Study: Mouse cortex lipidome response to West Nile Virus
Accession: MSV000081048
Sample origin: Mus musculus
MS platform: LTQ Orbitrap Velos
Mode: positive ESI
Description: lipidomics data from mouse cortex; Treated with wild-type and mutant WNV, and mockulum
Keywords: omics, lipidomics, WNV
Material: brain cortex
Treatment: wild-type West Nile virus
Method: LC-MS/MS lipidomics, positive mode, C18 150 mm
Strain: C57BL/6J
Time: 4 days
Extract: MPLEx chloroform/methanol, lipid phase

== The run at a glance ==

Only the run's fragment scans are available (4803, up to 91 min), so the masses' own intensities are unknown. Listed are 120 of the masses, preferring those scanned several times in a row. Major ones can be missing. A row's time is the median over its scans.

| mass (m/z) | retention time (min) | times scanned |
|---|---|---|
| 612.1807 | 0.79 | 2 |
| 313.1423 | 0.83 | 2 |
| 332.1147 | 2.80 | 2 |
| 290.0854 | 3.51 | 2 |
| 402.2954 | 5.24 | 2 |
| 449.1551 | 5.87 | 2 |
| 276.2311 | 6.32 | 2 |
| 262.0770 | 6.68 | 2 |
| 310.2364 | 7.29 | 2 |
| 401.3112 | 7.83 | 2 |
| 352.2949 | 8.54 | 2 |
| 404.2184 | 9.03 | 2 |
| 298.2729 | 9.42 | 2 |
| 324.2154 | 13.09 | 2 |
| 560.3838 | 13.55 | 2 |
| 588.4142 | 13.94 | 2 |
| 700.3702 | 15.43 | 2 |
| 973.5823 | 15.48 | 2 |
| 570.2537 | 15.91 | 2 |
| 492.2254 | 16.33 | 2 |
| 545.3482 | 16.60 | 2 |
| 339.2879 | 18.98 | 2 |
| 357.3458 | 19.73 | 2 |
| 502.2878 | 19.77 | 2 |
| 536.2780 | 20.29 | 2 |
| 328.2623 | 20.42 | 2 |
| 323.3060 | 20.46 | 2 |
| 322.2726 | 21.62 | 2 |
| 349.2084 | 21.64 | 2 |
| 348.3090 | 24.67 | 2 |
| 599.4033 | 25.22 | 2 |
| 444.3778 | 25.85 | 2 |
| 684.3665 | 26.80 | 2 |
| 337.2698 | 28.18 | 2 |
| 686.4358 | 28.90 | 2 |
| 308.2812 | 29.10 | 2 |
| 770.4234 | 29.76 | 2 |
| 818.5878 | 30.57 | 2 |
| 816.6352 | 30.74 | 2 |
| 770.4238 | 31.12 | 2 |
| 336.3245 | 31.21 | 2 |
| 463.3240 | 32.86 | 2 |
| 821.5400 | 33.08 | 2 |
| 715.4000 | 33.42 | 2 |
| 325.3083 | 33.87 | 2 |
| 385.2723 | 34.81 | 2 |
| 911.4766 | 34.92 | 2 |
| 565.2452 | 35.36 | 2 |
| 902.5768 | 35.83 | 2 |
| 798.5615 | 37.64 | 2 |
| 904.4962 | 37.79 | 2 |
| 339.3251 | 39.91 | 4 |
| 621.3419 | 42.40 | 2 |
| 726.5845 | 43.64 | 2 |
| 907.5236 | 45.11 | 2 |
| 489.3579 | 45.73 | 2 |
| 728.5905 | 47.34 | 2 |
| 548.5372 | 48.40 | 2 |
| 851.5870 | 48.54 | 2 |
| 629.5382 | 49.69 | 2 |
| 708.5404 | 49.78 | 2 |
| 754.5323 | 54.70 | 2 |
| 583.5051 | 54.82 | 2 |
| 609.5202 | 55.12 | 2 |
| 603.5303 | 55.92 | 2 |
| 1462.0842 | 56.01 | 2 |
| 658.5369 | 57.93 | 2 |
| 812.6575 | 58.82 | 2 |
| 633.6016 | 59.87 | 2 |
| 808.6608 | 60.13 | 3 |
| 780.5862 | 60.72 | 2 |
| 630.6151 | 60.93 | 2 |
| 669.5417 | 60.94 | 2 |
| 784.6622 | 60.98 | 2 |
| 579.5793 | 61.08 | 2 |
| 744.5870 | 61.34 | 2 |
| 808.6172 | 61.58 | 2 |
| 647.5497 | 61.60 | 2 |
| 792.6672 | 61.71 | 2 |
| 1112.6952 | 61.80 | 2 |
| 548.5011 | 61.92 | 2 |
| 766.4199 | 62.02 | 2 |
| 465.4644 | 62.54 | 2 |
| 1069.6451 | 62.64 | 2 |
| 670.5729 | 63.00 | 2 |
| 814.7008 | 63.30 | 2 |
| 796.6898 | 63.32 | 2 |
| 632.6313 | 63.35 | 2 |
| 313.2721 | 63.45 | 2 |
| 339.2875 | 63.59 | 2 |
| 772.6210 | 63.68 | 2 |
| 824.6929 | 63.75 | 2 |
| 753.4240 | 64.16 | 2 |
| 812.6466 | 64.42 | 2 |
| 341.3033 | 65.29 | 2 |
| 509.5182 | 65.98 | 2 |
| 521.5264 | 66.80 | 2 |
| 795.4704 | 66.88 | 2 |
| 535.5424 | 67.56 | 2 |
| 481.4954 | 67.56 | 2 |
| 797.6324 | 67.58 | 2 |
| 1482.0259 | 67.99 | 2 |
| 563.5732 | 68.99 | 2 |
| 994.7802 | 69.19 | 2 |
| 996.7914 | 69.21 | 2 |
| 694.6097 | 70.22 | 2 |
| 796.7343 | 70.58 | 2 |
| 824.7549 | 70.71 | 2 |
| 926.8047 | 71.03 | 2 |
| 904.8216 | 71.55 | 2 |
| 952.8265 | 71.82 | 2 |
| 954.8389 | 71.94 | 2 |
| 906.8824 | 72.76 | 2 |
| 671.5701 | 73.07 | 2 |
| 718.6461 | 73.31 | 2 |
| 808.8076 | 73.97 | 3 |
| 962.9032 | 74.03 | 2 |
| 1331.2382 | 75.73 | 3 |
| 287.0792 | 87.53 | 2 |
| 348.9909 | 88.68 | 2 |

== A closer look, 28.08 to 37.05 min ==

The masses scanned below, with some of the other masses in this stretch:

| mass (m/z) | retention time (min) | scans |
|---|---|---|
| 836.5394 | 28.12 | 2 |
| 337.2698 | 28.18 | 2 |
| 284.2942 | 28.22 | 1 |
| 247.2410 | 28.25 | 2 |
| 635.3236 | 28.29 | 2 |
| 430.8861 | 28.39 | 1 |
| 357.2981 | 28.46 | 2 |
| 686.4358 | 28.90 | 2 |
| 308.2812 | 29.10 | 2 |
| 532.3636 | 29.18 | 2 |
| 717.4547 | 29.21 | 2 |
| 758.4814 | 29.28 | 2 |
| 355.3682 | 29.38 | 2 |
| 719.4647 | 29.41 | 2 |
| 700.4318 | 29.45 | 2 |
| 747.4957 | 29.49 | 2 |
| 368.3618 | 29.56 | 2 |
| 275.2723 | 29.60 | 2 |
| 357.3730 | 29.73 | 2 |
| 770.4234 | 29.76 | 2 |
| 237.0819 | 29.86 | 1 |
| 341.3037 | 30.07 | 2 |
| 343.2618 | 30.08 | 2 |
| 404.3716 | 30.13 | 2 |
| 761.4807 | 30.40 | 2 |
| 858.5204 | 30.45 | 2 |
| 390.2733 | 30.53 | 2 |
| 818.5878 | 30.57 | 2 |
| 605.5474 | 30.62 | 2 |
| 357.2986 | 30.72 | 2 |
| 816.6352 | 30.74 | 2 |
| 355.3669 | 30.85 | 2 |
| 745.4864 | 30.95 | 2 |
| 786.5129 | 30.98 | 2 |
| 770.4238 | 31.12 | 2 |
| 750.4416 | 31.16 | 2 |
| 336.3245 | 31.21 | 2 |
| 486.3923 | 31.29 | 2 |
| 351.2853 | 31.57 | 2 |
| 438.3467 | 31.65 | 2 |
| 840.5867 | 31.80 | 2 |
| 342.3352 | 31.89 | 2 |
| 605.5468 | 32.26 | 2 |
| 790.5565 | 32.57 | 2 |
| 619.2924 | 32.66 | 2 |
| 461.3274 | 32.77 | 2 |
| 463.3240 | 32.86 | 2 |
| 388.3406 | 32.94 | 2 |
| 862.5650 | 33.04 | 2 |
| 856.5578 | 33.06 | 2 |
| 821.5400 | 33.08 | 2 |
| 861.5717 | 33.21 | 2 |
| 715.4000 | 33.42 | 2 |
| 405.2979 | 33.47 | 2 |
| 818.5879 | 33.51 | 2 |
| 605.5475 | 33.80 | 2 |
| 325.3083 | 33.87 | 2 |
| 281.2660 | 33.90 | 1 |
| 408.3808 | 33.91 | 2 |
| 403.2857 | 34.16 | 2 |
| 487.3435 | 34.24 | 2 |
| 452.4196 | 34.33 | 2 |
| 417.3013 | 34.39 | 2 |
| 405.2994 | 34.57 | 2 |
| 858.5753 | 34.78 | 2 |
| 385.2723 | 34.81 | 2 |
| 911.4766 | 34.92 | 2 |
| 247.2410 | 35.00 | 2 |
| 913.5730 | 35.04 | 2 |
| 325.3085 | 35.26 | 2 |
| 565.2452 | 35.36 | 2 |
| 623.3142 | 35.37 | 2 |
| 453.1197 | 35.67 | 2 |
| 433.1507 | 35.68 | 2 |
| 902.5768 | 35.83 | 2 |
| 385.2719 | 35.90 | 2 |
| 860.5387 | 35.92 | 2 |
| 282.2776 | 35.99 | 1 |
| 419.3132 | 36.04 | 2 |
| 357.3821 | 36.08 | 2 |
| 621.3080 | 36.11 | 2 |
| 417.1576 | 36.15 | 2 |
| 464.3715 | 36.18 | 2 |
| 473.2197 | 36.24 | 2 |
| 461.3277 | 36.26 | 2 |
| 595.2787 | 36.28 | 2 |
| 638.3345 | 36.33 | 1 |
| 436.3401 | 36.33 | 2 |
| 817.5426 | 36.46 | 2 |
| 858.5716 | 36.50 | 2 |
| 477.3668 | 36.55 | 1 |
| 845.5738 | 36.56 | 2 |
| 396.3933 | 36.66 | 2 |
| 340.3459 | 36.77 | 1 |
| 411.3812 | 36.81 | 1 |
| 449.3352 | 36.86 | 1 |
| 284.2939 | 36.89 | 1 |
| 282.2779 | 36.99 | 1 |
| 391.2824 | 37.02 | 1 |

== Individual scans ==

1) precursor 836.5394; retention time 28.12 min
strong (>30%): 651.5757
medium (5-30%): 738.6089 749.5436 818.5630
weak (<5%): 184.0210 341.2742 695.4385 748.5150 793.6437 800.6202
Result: Tentative composition C46H79NO10P+. This scan alone may not settle the call.

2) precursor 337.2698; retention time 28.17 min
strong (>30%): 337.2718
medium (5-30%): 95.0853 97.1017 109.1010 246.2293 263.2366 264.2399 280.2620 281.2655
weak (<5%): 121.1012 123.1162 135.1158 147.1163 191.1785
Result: Tentative composition C19H38NaO3+. This ion alone may not settle the call.
Annotated peaks: m/z 337.2718 precursor; m/z 263.2366 C18H31O+; m/z 147.1163 C11H15+; m/z 135.1158 C10H15+; m/z 123.1162 C9H15+; m/z 121.1012 C9H13+; m/z 109.1010 C8H13+; m/z 97.1017 C7H13+; m/z 95.0853 C7H11+

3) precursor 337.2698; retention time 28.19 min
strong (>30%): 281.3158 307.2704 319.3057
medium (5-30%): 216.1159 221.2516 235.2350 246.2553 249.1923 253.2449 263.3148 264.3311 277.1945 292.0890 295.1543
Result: Tentative composition C19H38NaO3+. This ion alone may not settle the call. Some main peaks are unassigned, so the spectrum may be mixed.

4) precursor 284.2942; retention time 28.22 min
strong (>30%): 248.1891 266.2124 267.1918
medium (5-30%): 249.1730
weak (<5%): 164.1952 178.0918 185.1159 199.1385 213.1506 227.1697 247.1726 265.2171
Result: Tentative composition C18H38NO+. Some main peaks are unassigned, so the spectrum may be mixed.

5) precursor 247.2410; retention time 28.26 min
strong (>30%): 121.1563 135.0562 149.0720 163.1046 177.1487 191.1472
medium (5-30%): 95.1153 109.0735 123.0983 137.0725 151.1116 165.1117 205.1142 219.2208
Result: Ion formula C18H31+; adduct and structure open. This scan alone may not settle the call. Some main peaks are unassigned, so the spectrum may be mixed.

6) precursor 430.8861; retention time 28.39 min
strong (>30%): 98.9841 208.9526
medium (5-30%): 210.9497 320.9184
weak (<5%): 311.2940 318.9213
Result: Reads as inorganic or metal-containing ion.

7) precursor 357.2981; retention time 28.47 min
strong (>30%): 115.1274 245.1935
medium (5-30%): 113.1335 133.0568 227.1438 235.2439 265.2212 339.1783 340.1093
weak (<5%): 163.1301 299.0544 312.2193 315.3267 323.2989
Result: Tentative composition C21H41O4+. Some main peaks are unassigned, so the spectrum may be mixed.

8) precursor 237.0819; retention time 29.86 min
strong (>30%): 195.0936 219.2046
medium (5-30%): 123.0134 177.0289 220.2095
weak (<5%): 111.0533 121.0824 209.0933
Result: Reads as inorganic or metal-containing ion. This scan alone may not settle the call.

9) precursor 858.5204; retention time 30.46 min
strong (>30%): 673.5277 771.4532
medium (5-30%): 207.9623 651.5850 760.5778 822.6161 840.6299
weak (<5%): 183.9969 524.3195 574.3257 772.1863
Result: C46H78NNaO10P+; most likely C46H78NO10P as [M+Na]+. No structure assigned. Class: Glycerophospholipids. This scan alone may not settle the call.
Annotated peaks: m/z 771.4532 C42H69NaO9P+; m/z 207.9623 C2H4NNaO7P+

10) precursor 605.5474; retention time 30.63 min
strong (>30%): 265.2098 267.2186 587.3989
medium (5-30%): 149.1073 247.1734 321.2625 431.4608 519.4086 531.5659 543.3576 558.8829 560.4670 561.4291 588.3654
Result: Ion formula C39H73O4+; adduct and structure open. This scan alone may not settle the call.

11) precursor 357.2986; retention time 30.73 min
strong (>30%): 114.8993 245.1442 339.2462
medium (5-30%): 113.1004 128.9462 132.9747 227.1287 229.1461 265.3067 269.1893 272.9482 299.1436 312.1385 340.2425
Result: Tentative composition C21H41O4+. This scan alone may not settle the call. Some main peaks are unassigned, so the spectrum may be mixed.

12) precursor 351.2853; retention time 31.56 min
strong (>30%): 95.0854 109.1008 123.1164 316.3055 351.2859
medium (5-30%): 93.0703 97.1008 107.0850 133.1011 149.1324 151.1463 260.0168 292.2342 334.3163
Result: Small ions: 149.1324 C11H17+, 133.1011 C10H13+, 123.1164 C9H15+, 109.1008 C8H13+, 107.0850 C8H11+, 97.1008 C7H13+, 95.0854 C7H11+, 93.0703 C7H9+. No formula scored well. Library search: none.

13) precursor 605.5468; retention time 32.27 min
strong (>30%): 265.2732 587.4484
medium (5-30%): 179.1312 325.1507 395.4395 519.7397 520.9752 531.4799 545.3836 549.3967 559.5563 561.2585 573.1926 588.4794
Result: Ion formula C39H73O4+; adduct and structure open. This scan alone may not settle the call.

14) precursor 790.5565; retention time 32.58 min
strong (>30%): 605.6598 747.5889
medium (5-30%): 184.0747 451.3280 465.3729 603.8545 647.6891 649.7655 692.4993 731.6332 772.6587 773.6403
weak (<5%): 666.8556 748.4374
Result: Tentative composition C42H81NO10P+. Some main peaks are unassigned, so the spectrum may be mixed.

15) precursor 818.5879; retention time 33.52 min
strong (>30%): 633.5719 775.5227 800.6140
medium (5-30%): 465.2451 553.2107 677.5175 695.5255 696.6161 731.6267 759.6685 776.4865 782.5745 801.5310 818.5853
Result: A weak lead: PS 38:1, C44H84NO10P, [M+H]+.

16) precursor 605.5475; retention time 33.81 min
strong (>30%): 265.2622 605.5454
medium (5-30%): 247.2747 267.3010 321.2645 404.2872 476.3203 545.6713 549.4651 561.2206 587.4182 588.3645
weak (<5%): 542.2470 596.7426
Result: Ion formula C39H73O4+; adduct and structure open. This scan alone may not settle the call.

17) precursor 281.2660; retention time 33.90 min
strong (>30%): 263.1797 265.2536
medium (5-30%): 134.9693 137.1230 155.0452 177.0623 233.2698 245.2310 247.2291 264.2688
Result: Tentative composition C18H34NO+. The selected precursor is its M+1 isotope peak.

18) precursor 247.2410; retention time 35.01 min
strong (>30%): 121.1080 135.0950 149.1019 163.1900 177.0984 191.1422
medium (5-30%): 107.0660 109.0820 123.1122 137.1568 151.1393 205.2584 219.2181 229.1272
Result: Ion formula C18H31+; adduct and structure open. This scan alone may not settle the call. Some main peaks are unassigned, so the spectrum may be mixed.

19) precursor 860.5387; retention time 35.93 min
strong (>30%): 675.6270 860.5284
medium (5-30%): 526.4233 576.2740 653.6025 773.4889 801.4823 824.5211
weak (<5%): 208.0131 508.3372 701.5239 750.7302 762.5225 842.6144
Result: Tentative composition C48H79NO10P+. This ion alone may not settle the call.

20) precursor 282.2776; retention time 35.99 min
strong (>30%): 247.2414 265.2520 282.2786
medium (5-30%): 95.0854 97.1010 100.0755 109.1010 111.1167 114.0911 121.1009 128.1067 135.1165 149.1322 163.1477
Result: A weak lead: FA 18:1 amide, C18H35NO, [M+H]+.
Annotated peaks: m/z 282.2786 precursor; m/z 265.2520 C18H33O+; m/z 247.2414 C18H31+; m/z 149.1322 C11H17+; m/z 135.1165 C10H15+; m/z 128.1067 C7H14NO+; m/z 121.1009 C9H13+; m/z 114.0911 C6H12NO+; m/z 111.1167 C8H15+; m/z 109.1010 C8H13+; m/z 100.0755 C5H10NO+; m/z 97.1010 C7H13+; m/z 95.0854 C7H11+

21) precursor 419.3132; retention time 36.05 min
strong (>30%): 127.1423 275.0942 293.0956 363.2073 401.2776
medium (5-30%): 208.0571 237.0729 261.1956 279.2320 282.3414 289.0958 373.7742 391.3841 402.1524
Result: Ion formula C26H43O4+; adduct and structure open. This scan alone may not settle the call. Some main peaks are unassigned, so the spectrum may be mixed.

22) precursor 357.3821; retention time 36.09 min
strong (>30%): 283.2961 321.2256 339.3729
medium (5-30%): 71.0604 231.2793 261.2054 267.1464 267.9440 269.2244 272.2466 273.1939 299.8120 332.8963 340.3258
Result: Precursor loses H2O to 339.3729. Small ions: 71.0604 C3H7N2+. No formula scored well. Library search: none.

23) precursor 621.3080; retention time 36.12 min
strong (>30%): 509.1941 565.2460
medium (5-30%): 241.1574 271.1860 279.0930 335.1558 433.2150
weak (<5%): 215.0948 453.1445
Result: C33H51O7P2+; most likely C33H50O7P2 as [M+H]+. No structure assigned. Class: Benzene and substituted derivatives. This scan alone may not settle the call.
Annotated peaks: m/z 565.2460 C29H43O7P2+; m/z 241.1574 C17H21O+; m/z 215.0948 C7H21O3P2+
Possible structures for C33H50O7P2 [M+H]+ (probability): CC(C)(C)c1ccc(OP2OCC3(CO2)COP(=O)(Oc2ccc(C(C)(C)C)cc2C(C)(C)C)OC3)c(C(C)(C)C)c1 (0.29); CC(C)(C)c1ccc(OP2(=O)OCC3(CO2)COP(=O)(c2ccc(C(C)(C)C)cc2C(C)(C)C)OC3)c(C(C)(C)C)c1 (in silico) (0.03); none of these (0.68)

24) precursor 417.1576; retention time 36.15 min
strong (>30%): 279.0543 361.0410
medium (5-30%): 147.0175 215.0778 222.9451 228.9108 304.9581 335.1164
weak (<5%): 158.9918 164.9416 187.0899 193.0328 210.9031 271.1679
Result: Tentative composition C19H31O6P2+. This scan alone may not settle the call. Some main peaks are unassigned, so the spectrum may be mixed.

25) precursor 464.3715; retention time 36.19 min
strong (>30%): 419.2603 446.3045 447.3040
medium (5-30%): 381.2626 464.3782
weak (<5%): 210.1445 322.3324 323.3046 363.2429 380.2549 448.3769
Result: Tentative composition C28H50NO4+. This scan alone may not settle the call. Some main peaks are unassigned, so the spectrum may be mixed.

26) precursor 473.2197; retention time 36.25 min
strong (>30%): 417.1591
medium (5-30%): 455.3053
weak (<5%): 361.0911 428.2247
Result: Precursor loses C4H8 to 417.1591. Tentative formulas, best first: C32H29N2O2+, score 0.43. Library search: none.

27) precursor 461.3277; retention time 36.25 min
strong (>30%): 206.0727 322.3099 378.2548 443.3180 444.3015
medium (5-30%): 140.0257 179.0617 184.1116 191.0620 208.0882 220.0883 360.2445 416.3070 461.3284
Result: Precursor loses NH3 to 444.3015, H2O to 443.3180. Tentative formulas, best first: C28H46ClN2O+, score 0.37. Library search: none.

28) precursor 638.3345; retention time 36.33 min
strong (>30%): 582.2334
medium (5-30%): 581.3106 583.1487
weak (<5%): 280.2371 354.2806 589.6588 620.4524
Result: Tentative composition C33H54NO7P2+. This ion alone may not settle the call. Some main peaks are unassigned, so the spectrum may be mixed.

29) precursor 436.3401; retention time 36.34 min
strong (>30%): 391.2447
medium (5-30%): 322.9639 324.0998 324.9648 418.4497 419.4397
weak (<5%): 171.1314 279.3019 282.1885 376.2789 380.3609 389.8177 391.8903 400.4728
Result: Tentative composition C26H46NO4+. This scan alone may not settle the call. Some main peaks are unassigned, so the spectrum may be mixed.

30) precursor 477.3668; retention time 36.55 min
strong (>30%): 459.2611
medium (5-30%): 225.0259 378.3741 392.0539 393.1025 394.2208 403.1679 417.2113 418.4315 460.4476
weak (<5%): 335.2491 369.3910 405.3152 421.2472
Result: Tentative composition C28H49N2O4+. This scan alone may not settle the call. Some main peaks are unassigned, so the spectrum may be mixed.

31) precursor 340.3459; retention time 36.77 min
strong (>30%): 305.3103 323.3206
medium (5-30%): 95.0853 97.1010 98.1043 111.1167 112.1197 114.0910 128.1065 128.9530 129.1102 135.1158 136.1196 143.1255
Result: Precursor loses NH3 to 323.3206, H2O + NH3 to 305.3103. Small ions: 135.1158 C10H15+, 114.0910 C6H12NO+, 111.1167 C8H15+, 97.1010 C7H13+, 95.0853 C7H11+. No formula scored well. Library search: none.

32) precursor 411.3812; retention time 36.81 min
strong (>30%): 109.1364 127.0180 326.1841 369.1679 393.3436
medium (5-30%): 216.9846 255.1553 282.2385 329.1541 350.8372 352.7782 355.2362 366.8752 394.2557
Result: Tentative composition C26H51O3+. This scan alone may not settle the call. Some main peaks are unassigned, so the spectrum may be mixed.

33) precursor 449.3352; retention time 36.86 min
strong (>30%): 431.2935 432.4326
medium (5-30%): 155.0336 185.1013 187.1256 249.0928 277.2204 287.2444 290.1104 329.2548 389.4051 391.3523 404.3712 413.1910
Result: Tentative composition C26H45N2O4+. This scan alone may not settle the call. Some main peaks are unassigned, so the spectrum may be mixed.

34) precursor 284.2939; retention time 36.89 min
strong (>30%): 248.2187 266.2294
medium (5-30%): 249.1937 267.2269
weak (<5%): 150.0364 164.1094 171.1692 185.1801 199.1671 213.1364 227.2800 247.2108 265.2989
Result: Tentative composition C18H38NO+. Some main peaks are unassigned, so the spectrum may be mixed.

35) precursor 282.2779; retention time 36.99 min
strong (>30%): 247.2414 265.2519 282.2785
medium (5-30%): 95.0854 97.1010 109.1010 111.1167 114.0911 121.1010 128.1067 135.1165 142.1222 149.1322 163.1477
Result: A weak lead: FA 18:1 amide, C18H35NO, [M+H]+.
Annotated peaks: m/z 282.2785 precursor; m/z 265.2519 C18H33O+; m/z 247.2414 C18H31+; m/z 149.1322 C11H17+; m/z 142.1222 C8H16NO+; m/z 135.1165 C10H15+; m/z 128.1067 C7H14NO+; m/z 121.1010 C9H13+; m/z 114.0911 C6H12NO+; m/z 111.1167 C8H15+; m/z 109.1010 C8H13+; m/z 97.1010 C7H13+; m/z 95.0854 C7H11+

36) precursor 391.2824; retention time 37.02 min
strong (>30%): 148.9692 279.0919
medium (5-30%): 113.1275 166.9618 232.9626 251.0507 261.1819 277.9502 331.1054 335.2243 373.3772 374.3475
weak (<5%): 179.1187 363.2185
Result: Tentative composition C24H39O4+. This scan alone may not settle the call. Some main peaks are unassigned, so the spectrum may be mixed.

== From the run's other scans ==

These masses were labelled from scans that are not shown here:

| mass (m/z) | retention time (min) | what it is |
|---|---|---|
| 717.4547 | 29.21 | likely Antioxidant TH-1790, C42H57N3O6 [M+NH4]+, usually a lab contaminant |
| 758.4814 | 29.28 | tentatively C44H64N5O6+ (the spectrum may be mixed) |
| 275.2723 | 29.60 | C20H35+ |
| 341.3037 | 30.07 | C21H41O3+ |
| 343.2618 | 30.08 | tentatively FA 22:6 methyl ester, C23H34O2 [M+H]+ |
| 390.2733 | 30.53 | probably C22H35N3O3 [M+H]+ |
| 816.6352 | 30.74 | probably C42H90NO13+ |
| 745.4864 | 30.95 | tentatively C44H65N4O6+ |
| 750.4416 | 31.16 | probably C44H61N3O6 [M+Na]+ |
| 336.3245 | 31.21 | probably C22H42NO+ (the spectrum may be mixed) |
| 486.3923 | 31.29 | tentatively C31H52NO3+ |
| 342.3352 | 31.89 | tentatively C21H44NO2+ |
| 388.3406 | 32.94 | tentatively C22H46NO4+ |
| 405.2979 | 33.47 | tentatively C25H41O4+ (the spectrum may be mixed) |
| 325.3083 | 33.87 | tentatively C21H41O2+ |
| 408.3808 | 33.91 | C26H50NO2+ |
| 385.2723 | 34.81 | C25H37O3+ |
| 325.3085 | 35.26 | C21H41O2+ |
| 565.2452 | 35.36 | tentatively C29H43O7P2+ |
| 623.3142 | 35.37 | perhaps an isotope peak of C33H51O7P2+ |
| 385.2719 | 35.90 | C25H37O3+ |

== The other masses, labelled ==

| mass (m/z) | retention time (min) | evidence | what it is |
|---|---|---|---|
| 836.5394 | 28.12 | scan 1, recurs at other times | tentatively C46H79NO10P+ (perhaps background, or a peak's tail) |
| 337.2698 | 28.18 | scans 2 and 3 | tentatively C19H38NaO3+ |
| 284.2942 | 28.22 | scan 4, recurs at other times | tentatively C18H38NO+ (the spectrum may be mixed) (perhaps background, or a peak's tail) |
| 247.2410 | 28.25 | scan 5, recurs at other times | probably C18H31+ (the spectrum may be mixed) (perhaps background, or a peak's tail) |
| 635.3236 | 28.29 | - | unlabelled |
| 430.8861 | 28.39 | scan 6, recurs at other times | probably an inorganic or metal-containing ion (perhaps background, or a peak's tail) |
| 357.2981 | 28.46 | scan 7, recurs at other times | tentatively C21H41O4+ (the spectrum may be mixed) (perhaps background, or a peak's tail) |
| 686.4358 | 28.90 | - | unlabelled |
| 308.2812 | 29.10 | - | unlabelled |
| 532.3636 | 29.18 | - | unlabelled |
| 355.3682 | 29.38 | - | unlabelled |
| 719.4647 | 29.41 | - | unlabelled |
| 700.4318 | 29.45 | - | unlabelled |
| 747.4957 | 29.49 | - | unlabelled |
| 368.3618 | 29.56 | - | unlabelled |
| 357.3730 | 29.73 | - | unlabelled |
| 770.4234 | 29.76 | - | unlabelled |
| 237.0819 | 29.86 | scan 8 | probably an inorganic or metal-containing ion |
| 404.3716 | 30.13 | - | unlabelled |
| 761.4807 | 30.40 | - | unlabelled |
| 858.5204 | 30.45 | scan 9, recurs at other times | probably C46H78NO10P [M+Na]+ (perhaps background, or a peak's tail) |
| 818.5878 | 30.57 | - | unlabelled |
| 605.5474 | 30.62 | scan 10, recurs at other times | probably C39H73O4+ (perhaps background, or a peak's tail) |
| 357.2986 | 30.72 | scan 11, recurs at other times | tentatively C21H41O4+ (the spectrum may be mixed) (perhaps background, or a peak's tail) |
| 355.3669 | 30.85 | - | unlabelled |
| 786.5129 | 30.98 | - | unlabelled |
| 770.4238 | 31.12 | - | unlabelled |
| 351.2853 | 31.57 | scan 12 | unlabelled |
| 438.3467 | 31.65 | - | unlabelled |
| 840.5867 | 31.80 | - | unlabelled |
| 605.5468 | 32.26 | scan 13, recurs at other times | probably C39H73O4+ (perhaps background, or a peak's tail) |
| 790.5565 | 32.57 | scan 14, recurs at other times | tentatively C42H81NO10P+ (the spectrum may be mixed) (perhaps background, or a peak's tail) |
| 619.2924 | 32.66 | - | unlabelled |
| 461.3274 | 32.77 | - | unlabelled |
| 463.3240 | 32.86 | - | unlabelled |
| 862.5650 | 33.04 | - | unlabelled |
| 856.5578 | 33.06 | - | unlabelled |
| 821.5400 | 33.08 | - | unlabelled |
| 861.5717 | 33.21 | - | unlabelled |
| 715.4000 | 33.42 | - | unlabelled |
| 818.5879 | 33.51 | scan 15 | tentatively PS 38:1, C44H84NO10P [M+H]+ |
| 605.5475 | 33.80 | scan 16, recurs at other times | probably C39H73O4+ (perhaps background, or a peak's tail) |
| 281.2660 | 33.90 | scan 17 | perhaps an isotope peak of C18H34NO+ |
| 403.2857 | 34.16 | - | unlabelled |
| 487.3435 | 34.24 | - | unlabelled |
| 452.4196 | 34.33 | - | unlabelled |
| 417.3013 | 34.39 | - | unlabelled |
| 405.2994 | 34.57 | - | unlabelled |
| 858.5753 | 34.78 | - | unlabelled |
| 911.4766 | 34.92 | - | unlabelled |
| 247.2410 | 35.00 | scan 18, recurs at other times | probably C18H31+ (the spectrum may be mixed) (perhaps background, or a peak's tail) |
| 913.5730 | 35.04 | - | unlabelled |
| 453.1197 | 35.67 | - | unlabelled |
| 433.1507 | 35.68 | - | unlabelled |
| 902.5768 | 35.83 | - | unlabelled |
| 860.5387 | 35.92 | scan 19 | tentatively C48H79NO10P+ |
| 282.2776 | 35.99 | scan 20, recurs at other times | tentatively FA 18:1 amide, C18H35NO [M+H]+, usually a lab contaminant (perhaps background, or a peak's tail) |
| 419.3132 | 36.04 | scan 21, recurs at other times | probably C26H43O4+ (the spectrum may be mixed) (perhaps background, or a peak's tail) |
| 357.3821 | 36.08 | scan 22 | unlabelled |
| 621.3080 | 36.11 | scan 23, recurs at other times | probably C33H50O7P2 [M+H]+ (perhaps background, or a peak's tail) |
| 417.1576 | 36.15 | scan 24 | tentatively C19H31O6P2+ (the spectrum may be mixed) |
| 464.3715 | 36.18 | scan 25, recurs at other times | tentatively C28H50NO4+ (the spectrum may be mixed) (perhaps background, or a peak's tail) |
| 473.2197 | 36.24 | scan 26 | unlabelled |
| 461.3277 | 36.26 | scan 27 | unlabelled |
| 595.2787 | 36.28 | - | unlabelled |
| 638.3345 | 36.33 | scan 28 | tentatively C33H54NO7P2+ (the spectrum may be mixed) |
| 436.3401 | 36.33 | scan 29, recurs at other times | tentatively C26H46NO4+ (the spectrum may be mixed) (perhaps background, or a peak's tail) |
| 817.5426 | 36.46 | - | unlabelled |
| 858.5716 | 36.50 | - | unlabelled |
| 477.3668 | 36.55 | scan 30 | tentatively C28H49N2O4+ (the spectrum may be mixed) |
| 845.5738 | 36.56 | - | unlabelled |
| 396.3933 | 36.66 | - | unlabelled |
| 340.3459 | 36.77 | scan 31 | unlabelled |
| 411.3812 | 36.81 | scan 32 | tentatively C26H51O3+ (the spectrum may be mixed) |
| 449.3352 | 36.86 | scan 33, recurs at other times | tentatively C26H45N2O4+ (the spectrum may be mixed) (perhaps background, or a peak's tail) |
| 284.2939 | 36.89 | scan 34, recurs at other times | tentatively C18H38NO+ (the spectrum may be mixed) (perhaps background, or a peak's tail) |
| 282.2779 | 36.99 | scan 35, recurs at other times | tentatively FA 18:1 amide, C18H35NO [M+H]+, usually a lab contaminant (perhaps background, or a peak's tail) |
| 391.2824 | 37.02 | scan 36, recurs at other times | tentatively C24H39O4+ (the spectrum may be mixed) (perhaps background, or a peak's tail) |